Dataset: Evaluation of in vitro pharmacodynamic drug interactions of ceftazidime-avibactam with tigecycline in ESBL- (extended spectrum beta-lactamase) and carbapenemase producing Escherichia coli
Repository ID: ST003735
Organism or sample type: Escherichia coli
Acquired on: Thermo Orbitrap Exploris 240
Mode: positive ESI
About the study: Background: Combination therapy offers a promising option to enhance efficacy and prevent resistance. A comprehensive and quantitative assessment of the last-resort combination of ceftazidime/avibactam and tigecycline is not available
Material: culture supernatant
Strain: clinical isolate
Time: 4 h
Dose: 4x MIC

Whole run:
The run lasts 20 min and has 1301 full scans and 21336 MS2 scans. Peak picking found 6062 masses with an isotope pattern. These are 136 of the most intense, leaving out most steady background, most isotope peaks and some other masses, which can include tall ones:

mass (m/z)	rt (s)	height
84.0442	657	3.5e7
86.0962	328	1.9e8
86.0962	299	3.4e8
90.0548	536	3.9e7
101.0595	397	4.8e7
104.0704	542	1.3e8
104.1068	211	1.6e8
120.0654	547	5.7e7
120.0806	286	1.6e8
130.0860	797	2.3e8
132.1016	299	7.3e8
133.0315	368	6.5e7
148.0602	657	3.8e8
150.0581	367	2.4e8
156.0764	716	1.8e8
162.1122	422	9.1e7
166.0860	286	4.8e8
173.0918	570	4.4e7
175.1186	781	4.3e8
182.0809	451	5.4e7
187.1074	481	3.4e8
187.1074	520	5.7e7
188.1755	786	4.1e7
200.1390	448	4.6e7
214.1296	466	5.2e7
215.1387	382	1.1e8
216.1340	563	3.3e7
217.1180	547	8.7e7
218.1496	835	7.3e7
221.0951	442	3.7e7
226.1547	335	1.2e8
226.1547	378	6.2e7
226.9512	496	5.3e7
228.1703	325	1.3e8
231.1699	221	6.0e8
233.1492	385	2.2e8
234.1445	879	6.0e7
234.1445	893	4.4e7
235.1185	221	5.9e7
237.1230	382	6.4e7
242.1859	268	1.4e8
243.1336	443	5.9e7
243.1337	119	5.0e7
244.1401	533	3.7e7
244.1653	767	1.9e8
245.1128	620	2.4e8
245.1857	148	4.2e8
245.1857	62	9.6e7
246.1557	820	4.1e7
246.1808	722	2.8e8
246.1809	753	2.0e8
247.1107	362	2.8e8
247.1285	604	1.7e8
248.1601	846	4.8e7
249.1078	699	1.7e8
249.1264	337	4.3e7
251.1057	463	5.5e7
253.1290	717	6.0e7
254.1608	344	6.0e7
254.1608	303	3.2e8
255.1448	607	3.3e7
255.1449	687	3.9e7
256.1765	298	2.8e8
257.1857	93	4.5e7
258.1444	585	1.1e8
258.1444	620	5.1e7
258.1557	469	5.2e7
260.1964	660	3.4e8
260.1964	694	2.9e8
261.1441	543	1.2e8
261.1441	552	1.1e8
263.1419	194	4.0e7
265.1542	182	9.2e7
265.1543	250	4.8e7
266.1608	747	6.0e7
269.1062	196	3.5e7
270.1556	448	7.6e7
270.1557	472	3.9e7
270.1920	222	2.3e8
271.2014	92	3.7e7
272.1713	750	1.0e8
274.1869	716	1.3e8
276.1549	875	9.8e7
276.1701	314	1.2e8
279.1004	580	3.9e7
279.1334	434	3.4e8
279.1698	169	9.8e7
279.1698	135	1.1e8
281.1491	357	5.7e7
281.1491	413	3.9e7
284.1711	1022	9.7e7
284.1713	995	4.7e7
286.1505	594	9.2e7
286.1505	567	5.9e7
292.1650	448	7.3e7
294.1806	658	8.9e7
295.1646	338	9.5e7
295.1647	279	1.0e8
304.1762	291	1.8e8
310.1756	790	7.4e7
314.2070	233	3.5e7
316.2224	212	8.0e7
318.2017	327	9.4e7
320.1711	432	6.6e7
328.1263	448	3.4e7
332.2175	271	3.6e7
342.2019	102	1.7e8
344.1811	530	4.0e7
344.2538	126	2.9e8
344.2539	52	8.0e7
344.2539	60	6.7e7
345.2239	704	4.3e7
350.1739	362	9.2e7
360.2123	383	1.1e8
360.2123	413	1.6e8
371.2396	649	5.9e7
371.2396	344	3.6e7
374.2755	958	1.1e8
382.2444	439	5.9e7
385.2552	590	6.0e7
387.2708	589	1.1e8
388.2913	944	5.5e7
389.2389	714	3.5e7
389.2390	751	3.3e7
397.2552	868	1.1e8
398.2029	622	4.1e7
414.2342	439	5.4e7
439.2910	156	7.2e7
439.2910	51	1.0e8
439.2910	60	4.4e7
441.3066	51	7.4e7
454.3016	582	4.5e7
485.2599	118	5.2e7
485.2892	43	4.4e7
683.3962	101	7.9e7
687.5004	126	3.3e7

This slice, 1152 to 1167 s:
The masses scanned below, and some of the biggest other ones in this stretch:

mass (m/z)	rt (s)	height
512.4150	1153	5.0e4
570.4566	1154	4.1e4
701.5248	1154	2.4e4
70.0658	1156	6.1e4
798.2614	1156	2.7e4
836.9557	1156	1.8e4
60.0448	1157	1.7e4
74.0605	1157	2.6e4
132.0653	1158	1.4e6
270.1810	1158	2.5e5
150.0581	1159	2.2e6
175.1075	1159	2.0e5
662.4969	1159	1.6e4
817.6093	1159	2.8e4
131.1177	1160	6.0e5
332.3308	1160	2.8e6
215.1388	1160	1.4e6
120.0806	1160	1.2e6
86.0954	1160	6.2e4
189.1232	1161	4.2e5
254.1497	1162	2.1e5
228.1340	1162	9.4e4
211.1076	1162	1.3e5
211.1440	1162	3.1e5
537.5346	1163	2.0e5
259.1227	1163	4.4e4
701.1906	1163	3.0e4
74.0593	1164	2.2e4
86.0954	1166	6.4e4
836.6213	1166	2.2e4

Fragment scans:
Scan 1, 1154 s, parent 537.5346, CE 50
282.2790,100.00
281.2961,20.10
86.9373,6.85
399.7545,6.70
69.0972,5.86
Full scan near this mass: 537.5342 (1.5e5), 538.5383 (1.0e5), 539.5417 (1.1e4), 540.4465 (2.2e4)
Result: [M+H]+ of C34H68N2O2; a weak lead is N-[2-(hexadecanoylamino)ethyl]hexadecanamide, CCCCCCCCCCCCCCCC(=O)NCCNC(=O)CCCCCCCCCCCCCCC or something close to it. Class: Fatty Acyls.
Peak assignments: m/z 282.2790 C18H36NO+

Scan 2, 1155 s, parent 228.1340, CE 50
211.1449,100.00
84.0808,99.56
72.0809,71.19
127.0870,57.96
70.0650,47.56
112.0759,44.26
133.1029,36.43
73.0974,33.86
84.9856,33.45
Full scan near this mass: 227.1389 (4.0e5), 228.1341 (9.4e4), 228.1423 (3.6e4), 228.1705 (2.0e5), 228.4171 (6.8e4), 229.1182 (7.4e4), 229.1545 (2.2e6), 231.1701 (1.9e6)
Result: Composition C10H18N3O3+; not identified further. Another ion of the same compound would help confirm this. The spectrum may be mixed.
Peak assignments: m/z 70.0650 C4H8N+ | m/z 72.0809 C4H10N+ | m/z 84.0808 C5H10N+ | m/z 112.0759 C6H10NO+ | m/z 127.0870 C6H11N2O+

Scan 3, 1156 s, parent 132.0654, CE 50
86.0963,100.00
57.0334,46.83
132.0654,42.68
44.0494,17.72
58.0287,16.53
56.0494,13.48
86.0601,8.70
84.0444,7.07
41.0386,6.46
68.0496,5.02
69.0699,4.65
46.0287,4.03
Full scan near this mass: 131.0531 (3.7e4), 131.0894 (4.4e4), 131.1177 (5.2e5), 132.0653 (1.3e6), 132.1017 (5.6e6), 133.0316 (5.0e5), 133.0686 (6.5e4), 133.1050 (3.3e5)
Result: Composition C5H10NO3+; not identified further. The spectrum may be mixed.

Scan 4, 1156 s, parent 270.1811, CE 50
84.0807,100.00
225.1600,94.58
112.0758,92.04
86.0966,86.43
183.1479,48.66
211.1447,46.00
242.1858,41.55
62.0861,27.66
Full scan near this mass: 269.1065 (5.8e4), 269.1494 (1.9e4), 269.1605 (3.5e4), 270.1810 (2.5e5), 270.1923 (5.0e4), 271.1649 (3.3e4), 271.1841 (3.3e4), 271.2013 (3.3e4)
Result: Tentative composition C13H24N3O3+.
Peak assignments: m/z 84.0807 C5H10N+ | m/z 86.0966 C5H12N+ | m/z 112.0758 C6H10NO+ | m/z 211.1447 C11H19N2O2+ (C2H5NO lost) | m/z 225.1600 C12H21N2O2+ (CH3NO lost) | m/z 242.1858 C12H24N3O2+ (CO lost)

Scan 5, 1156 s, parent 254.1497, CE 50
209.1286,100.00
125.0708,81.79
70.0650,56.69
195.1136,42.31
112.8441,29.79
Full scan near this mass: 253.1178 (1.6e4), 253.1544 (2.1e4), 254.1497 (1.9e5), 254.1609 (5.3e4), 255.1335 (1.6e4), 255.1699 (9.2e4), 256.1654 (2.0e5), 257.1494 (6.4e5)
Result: Tentative composition C12H20N3O3+.
Peak assignments: m/z 70.0650 C4H8N+ | m/z 125.0708 C6H9N2O+ | m/z 209.1286 C11H17N2O2+ (CH3NO lost)

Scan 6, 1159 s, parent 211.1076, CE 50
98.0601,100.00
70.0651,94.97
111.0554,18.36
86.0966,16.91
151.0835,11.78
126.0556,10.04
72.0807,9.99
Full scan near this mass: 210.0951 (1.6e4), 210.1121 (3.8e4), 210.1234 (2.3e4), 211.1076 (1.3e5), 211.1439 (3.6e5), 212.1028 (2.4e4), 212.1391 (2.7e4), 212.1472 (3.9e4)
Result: Composition C10H15N2O3+; not identified further.
Peak assignments: m/z 70.0651 C4H8N+ | m/z 72.0807 C4H10N+ | m/z 86.0966 C5H12N+ | m/z 98.0601 C5H8NO+ | m/z 111.0554 C5H7N2O+ | m/z 126.0556 C6H8NO2+ (C4H7NO lost)
Chance of each structure for C10H14N2O3 [M+H]+: Cyclic-Pro-hyp, O=C1C2CC(O)CN2C(=O)C2CCCN12 10% | not listed 90%

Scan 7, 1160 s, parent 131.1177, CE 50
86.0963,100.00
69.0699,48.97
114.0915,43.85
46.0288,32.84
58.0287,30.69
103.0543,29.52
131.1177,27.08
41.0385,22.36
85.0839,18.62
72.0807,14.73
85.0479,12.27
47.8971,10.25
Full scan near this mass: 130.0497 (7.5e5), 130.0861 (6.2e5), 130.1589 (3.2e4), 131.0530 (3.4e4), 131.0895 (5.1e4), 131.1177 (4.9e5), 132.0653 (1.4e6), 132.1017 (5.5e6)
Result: C6H15N2O+; most likely C6H14N2O as [M+H]+. No structure assigned.
Peak assignments: m/z 41.0385 C3H5+ (C3H10N2O lost) | m/z 46.0288 CH4NO+ (C5H11N lost) | m/z 58.0287 C2H4NO+ (C4H11N lost) | m/z 69.0699 C5H9+ (CH6N2O lost) | m/z 72.0807 C4H10N+ (C2H5NO lost) | m/z 86.0963 C5H12N+ (CH3NO lost) | m/z 114.0915 C6H12NO+ (NH3 lost) | m/z 131.1177 C6H15N2O+ (precursor)
Chance of each structure for C6H14N2O [M+H]+: N-(5-aminopentyl)formamide, NCCCCCNC=O 45% | not listed 55%

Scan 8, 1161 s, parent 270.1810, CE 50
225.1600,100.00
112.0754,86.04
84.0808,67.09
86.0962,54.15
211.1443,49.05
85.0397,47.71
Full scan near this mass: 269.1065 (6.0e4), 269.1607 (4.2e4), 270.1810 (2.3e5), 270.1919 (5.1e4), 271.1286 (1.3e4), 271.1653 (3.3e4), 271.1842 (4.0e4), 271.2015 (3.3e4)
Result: Composition C13H24N3O3+; not identified further.
Peak assignments: m/z 84.0808 C5H10N+ | m/z 85.0397 C3H5N2O+ | m/z 86.0962 C5H12N+ | m/z 112.0754 C6H10NO+ | m/z 211.1443 C11H19N2O2+ (C2H5NO lost) | m/z 225.1600 C12H21N2O2+ (CH3NO lost)

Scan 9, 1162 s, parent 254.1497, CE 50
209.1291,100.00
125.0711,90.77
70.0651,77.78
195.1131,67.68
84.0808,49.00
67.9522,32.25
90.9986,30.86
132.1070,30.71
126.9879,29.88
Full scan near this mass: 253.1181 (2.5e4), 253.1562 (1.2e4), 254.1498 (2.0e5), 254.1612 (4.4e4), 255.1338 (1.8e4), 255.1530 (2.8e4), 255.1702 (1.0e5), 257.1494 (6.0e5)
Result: Composition C12H20N3O3+; not identified further.
Peak assignments: m/z 70.0651 C4H8N+ | m/z 84.0808 C5H10N+ | m/z 125.0711 C6H9N2O+ | m/z 195.1131 C10H15N2O2+ (C2H5NO lost) | m/z 209.1291 C11H17N2O2+ (CH3NO lost)

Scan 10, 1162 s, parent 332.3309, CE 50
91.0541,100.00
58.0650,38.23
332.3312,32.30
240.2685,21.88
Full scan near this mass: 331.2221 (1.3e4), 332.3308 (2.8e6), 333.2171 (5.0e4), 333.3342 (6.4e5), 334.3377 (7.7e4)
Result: [M]+ of C23H42N: Benzyl-dimethyl-tetradecylammonium, CCCCCCCCCCCCCC[N+](C)(C)Cc1ccccc1, or an isomer much like it.
Peak assignments: m/z 58.0650 C3H8N+ | m/z 91.0541 C7H7+ | m/z 240.2685 C16H34N+ (C7H8 lost) | m/z 332.3312 C23H42N+ (precursor)

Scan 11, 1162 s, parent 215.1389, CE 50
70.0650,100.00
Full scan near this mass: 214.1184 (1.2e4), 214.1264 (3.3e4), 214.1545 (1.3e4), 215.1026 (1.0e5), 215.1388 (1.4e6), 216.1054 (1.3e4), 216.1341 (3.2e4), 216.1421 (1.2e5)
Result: C10H19N2O3+; most likely C10H18N2O3 as [M+H]+. No structure assigned.
Peak assignments: m/z 70.0650 C4H8N+
Chance of each structure for C10H18N2O3 [M+H]+: H-Pro-Val-OH, CC(C)C(NC(=O)C1CCCN1)C(=O)O 26% | not listed 74%

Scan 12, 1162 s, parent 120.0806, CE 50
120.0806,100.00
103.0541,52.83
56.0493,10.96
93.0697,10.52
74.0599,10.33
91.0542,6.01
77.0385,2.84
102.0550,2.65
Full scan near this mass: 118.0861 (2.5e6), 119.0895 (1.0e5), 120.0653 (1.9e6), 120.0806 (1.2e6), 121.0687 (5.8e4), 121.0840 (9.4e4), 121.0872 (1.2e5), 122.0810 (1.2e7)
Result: Composition C8H10N+; not identified further. Possibly formed in the source.
Peak assignments: m/z 56.0493 C3H6N+ (C5H4 lost) | m/z 77.0385 C6H5+ (C2H5N lost) | m/z 91.0542 C7H7+ (CH3N lost) | m/z 93.0697 C7H9+ (HCN lost) | m/z 103.0541 C8H7+ (NH3 lost) | m/z 120.0806 C8H10N+ (precursor)

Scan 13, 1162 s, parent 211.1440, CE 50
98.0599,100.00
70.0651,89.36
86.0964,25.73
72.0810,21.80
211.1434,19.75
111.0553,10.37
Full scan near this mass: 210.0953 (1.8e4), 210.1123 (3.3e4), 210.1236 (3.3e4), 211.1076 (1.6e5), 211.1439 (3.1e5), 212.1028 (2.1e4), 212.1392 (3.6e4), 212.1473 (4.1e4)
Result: Composition C11H19N2O2+; not identified further.
Peak assignments: m/z 70.0651 C4H8N+ | m/z 72.0810 C4H10N+ | m/z 86.0964 C5H12N+ | m/z 98.0599 C5H8NO+ | m/z 111.0553 C5H7N2O+ | m/z 211.1434 C11H19N2O2+ (precursor)

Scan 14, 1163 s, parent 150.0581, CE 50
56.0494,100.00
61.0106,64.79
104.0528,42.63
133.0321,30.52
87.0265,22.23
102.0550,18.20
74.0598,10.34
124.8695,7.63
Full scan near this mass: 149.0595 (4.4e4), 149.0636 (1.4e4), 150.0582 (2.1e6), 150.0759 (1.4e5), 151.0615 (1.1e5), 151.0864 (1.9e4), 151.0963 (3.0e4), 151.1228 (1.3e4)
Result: Level 2: Methionine | C5H11NO2S | [M+H]+ | CSCCC(N)C(=O)O.
Peak assignments: m/z 56.0494 C3H6N+ (C2H6O2S lost) | m/z 61.0106 C2H5S+ (C3H7NO2 lost) | m/z 74.0598 C3H8NO+ (C2H4OS lost) | m/z 87.0265 C4H7S+ (CH5NO2 lost) | m/z 102.0550 C4H8NO2+ (CH4S lost) | m/z 104.0528 C4H10NS+ (CH2O2 lost) | m/z 133.0321 C5H9O2S+ (NH3 lost)

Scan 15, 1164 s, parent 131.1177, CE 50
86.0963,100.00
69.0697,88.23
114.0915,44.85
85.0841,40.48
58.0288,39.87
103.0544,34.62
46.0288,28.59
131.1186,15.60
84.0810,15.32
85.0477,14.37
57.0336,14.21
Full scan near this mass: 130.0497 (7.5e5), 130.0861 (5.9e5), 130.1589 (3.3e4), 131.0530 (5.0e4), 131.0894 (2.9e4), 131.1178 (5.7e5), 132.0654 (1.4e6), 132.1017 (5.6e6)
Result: C6H15N2O+; most likely C6H14N2O as [M+H]+. No structure assigned.
Peak assignments: m/z 46.0288 CH4NO+ (C5H11N lost) | m/z 57.0336 C3H5O+ (C3H10N2 lost) | m/z 58.0288 C2H4NO+ (C4H11N lost) | m/z 69.0697 C5H9+ (CH6N2O lost) | m/z 84.0810 C5H10N+ (CH5NO lost) | m/z 86.0963 C5H12N+ (CH3NO lost) | m/z 114.0915 C6H12NO+ (NH3 lost) | m/z 131.1186 C6H15N2O+ (precursor)
Chance of each structure for C6H14N2O [M+H]+: N-(5-aminopentyl)formamide, NCCCCCNC=O 45% | not listed 55%

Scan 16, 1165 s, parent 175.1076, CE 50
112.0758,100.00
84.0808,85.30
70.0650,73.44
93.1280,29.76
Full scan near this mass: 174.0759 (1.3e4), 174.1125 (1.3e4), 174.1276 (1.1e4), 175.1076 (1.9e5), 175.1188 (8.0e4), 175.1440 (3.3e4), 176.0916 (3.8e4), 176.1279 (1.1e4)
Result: Composition C7H15N2O3+; not identified further. Class: Carboxylic acids and derivatives.
Peak assignments: m/z 70.0650 C4H8N+ | m/z 84.0808 C5H10N+ (C2H5NO3 lost) | m/z 112.0758 C6H10NO+ (CH5NO2 lost)
Chance of each structure for C7H14N2O3 [M+H]+: N-epsilon-Formyl-L-lysine, NC(CCCCNC=O)C(=O)O 20% | not listed 80%

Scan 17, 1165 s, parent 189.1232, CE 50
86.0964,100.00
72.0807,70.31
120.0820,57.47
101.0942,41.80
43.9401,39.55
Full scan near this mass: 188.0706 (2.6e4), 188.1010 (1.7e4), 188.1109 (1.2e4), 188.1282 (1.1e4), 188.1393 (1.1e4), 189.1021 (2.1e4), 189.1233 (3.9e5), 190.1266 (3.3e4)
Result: Composition C8H17N2O3+; not identified further. Class: Carboxylic acids and derivatives.
Peak assignments: m/z 72.0807 C4H10N+ | m/z 86.0964 C5H12N+
Chance of each structure for C8H16N2O3 [M+H]+: Gly-Ile, CCC(C)C(NC(=O)CN)C(=O)O 15% | Ala-Val, CC(N)C(=O)NC(C(=O)O)C(C)C 4% | not listed 81%

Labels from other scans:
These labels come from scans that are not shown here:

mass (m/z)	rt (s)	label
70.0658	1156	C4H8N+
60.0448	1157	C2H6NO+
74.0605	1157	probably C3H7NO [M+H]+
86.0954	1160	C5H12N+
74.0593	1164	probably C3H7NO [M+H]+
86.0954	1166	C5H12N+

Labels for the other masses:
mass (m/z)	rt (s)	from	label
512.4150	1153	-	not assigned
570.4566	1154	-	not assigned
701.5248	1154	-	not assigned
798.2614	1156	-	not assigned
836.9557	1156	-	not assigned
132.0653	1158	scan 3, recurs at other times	probably C5H10NO3+ (the spectrum may be mixed) (perhaps background, or a peak's tail)
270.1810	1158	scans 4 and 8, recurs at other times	tentatively C13H24N3O3+ (perhaps background, or a peak's tail)
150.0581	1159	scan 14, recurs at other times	putatively Methionine, C5H11NO2S [M+H]+ (perhaps background, or a peak's tail)
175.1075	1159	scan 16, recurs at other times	C7H15N2O3+ (perhaps background, or a peak's tail)
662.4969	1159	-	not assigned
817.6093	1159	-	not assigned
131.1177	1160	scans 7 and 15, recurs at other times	probably C6H14N2O [M+H]+ (perhaps background, or a peak's tail)
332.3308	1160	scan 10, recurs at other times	Benzyl-dimethyl-tetradecylammonium or an isomer, C23H42N [M]+, usually a lab contaminant (perhaps background, or a peak's tail)
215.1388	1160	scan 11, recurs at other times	probably C10H18N2O3 [M+H]+ (perhaps background, or a peak's tail)
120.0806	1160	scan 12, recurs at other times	C8H10N+ (perhaps background, or a peak's tail)
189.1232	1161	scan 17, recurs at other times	C8H17N2O3+ (perhaps background, or a peak's tail)
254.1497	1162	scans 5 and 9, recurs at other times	tentatively C12H20N3O3+ (perhaps background, or a peak's tail)
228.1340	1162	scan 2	probably C10H18N3O3+ (the spectrum may be mixed)
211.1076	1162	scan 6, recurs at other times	C10H15N2O3+ (perhaps background, or a peak's tail)
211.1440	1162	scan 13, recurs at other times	C11H19N2O2+ (perhaps background, or a peak's tail)
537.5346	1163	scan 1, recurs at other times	tentatively N-[2-(hexadecanoylamino)ethyl]hexadecanamide or an isomer, C34H68N2O2 [M+H]+, usually a lab contaminant (perhaps background, or a peak's tail)
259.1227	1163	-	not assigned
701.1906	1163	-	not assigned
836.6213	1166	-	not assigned